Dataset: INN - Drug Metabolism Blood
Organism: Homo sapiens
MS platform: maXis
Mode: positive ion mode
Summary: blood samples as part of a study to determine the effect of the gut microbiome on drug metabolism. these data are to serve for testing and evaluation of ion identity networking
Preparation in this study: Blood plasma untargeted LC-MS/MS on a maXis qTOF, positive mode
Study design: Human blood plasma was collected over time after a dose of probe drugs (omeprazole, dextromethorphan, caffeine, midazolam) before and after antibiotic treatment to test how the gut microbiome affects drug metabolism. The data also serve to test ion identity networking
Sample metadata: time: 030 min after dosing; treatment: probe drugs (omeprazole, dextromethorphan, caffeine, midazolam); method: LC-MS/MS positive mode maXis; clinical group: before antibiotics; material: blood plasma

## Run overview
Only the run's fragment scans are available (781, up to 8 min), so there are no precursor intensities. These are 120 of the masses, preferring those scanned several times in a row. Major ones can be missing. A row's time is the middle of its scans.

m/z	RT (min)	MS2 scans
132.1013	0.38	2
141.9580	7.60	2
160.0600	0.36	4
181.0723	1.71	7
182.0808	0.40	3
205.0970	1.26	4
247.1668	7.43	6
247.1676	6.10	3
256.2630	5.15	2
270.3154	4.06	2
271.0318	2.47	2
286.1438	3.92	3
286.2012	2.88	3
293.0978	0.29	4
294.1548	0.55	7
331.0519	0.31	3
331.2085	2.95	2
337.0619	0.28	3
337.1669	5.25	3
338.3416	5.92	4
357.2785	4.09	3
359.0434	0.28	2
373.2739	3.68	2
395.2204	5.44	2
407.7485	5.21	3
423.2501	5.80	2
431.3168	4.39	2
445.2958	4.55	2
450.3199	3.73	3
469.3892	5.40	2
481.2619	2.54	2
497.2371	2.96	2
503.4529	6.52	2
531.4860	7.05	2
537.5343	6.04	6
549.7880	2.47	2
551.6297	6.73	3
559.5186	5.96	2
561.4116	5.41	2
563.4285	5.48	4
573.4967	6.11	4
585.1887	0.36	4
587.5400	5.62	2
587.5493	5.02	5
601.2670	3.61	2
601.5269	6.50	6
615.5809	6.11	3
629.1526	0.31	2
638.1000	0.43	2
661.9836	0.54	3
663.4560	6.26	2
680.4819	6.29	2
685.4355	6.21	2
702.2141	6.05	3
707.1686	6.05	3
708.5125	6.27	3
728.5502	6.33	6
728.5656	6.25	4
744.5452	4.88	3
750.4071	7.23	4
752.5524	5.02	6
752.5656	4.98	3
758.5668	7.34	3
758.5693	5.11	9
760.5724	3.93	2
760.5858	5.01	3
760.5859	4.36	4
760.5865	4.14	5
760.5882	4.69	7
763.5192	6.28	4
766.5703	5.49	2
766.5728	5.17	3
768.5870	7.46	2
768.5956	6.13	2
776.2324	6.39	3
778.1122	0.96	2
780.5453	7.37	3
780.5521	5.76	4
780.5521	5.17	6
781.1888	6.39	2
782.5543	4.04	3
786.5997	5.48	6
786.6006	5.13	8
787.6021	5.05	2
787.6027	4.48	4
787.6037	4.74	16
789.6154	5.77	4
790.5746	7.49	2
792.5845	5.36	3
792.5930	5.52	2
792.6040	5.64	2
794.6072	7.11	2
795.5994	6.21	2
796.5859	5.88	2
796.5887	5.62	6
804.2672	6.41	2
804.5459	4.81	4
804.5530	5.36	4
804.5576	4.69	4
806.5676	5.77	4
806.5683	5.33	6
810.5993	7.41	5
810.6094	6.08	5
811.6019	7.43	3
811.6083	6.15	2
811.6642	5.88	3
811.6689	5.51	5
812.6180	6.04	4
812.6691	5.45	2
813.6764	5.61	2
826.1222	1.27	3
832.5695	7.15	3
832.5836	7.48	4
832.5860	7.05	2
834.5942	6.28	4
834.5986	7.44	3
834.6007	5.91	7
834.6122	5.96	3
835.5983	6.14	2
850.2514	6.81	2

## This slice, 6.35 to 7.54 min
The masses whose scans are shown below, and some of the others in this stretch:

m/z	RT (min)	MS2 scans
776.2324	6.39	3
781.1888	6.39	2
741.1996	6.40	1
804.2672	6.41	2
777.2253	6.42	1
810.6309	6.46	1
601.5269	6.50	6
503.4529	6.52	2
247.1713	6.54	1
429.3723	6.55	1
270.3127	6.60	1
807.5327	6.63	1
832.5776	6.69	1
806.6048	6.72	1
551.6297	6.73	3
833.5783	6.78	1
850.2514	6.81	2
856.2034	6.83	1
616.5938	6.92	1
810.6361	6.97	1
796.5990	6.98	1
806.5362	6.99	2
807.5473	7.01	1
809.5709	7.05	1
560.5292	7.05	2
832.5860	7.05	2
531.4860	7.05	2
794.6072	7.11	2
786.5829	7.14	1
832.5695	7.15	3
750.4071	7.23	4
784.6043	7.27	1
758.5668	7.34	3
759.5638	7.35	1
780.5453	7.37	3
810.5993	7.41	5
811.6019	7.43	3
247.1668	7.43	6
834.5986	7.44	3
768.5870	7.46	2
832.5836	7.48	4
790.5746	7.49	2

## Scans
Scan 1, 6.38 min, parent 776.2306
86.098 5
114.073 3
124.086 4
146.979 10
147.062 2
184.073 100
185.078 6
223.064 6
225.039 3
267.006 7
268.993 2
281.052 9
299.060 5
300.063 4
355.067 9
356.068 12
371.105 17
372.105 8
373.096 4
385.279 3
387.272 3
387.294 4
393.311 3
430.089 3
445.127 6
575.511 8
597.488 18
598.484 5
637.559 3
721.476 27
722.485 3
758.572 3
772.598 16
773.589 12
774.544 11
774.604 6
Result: Likely siloxane background ion. A better scan would help confirm this. Confidence 0.92.

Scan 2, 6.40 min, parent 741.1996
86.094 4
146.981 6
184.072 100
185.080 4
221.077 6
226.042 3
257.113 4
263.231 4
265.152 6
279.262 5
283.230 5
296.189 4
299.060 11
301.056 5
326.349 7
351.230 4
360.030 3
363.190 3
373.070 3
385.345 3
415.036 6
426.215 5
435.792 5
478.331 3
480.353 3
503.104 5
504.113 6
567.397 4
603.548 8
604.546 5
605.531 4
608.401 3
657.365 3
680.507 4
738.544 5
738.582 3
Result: Likely siloxane background ion. A better scan would help confirm this. Confidence 0.90.

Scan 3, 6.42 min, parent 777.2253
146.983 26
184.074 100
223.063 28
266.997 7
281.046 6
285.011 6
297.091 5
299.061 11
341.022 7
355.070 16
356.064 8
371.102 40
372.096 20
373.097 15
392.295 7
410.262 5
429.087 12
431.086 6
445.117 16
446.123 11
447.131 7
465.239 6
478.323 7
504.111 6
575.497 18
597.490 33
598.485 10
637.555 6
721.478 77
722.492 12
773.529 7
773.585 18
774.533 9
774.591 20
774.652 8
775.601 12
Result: Likely siloxane background ion. A better scan would help confirm this. Confidence 0.74.

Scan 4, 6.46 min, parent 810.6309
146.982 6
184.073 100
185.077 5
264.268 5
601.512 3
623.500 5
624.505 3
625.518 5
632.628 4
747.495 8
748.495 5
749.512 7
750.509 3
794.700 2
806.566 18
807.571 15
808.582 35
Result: Tentative composition C45H90NNaO7P+. This ion alone may not settle the call. Confidence 0.74.

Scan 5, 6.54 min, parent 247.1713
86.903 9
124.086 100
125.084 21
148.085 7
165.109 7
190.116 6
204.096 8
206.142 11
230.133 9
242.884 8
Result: Tentative composition C16H23O2+. A better scan would help confirm this. Some main peaks are unassigned, so the spectrum may be mixed.

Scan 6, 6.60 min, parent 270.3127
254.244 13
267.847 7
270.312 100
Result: Tentative composition C18H40N+. A better scan would help confirm this.

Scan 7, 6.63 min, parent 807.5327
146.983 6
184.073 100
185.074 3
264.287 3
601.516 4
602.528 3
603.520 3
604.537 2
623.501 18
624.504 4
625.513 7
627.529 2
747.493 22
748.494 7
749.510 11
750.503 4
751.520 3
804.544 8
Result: Tentative composition C45H77NO9P+. The selected precursor is its M+1 isotope peak. Confidence 0.51.

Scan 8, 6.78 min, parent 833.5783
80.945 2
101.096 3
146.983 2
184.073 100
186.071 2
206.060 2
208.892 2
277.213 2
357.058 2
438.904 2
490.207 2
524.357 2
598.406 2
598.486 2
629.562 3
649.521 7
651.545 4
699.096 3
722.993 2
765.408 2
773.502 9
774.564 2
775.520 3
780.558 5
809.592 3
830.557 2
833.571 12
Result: Tentative composition C47H82N2O8P+.

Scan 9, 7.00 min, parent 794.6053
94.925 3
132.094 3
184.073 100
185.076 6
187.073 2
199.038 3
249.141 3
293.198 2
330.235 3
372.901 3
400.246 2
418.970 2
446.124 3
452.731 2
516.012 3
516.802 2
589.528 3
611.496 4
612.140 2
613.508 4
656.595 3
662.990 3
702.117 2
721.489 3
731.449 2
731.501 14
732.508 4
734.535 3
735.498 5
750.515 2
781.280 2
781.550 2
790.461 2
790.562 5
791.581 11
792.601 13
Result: C46H85NO7P+; most likely C46H84NO7P as [M+H]+. No structure assigned. Confidence 0.75.

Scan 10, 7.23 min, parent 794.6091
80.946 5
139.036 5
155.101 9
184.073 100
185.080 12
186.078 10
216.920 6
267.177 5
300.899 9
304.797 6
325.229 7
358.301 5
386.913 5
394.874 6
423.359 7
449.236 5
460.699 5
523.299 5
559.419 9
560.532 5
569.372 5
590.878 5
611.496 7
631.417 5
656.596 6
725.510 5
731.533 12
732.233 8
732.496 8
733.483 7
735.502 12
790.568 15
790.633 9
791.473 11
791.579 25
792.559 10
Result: Level 3: PC O-38:5 | C46H84NO7P | [M+H]+. Sum composition; the individual chains are not resolved.

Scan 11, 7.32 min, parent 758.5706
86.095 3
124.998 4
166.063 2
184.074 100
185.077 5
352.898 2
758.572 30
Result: [M+H]+ of PC 34:2, C42H80NO8P (rule-based lipid annotation). Sum composition; the individual chains are not resolved.

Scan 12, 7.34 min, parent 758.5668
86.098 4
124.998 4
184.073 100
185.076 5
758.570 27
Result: [M+H]+ of PC 34:2, C42H80NO8P (rule-based lipid annotation). Sum composition; the individual chains are not resolved.

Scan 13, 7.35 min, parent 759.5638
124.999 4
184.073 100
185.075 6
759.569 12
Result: Formula candidates: C41H80N2O8P+ 0.12. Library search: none.

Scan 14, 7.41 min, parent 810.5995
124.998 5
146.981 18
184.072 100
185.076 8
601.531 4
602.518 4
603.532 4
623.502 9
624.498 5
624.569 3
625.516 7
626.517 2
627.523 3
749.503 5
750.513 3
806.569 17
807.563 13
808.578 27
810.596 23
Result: C46H85NO8P+; most likely C46H84NO8P as [M+H]+. No structure assigned. Confidence 0.90.

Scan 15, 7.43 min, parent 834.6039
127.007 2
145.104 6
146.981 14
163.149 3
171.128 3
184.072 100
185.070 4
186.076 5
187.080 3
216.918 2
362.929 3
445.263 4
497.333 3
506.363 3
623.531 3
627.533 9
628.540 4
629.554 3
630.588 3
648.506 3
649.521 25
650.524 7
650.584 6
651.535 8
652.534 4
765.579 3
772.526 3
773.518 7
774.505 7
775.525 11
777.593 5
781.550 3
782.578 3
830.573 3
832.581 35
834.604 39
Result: [M+H]+ of PC 40:6, C48H84NO8P. Confidence 0.92.

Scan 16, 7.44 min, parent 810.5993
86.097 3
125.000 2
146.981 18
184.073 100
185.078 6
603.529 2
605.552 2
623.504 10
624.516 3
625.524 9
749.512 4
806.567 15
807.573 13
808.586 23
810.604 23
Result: C46H85NO8P+; most likely C46H84NO8P as [M+H]+. No structure assigned. Confidence 0.91.

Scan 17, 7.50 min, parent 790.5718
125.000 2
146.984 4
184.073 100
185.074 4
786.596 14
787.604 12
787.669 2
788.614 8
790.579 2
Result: Tentative composition C44H82NNaO7P+. Confidence 0.74.

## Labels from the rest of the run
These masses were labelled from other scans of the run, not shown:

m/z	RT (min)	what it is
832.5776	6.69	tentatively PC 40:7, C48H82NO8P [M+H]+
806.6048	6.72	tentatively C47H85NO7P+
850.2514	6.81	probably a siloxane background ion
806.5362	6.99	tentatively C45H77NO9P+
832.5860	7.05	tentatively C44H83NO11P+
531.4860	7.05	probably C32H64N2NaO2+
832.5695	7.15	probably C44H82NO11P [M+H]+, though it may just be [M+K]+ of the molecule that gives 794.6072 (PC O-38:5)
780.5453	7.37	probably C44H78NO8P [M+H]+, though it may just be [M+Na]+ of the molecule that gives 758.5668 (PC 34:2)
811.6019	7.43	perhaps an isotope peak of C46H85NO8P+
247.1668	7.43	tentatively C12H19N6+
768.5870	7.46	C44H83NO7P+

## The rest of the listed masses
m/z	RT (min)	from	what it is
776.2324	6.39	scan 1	probably a siloxane background ion
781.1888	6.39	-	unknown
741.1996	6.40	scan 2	probably a siloxane background ion
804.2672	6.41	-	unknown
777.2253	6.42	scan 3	probably a siloxane background ion
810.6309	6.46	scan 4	tentatively C45H90NNaO7P+
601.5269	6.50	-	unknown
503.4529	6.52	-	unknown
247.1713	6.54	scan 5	tentatively C16H23O2+ (the spectrum may be mixed)
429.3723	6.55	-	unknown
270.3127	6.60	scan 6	tentatively C18H40N+
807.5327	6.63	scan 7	perhaps an isotope peak of C45H77NO9P+
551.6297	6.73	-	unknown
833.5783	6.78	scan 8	tentatively C47H82N2O8P+
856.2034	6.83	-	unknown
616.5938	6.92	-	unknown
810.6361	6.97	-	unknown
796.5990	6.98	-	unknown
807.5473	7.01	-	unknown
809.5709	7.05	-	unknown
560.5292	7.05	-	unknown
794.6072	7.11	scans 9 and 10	PC O-38:5, C46H84NO7P [M+H]+
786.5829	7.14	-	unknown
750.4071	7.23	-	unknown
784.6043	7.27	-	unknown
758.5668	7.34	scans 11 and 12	PC 34:2, C42H80NO8P [M+H]+
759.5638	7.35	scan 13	unknown
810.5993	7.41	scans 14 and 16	probably C46H84NO8P [M+H]+
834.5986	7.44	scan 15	PC 40:6, C48H84NO8P [M+H]+
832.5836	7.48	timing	probably [M+Na]+ of the molecule that gives 810.5993 (C46H84NO8P)
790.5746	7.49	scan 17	tentatively C44H82NNaO7P+

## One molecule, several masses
- At 7.41 min, 2 masses probably come from one molecule, C46H84NO8P: 810.5993 [M+H]+ and 832.5836 [M+Na]+.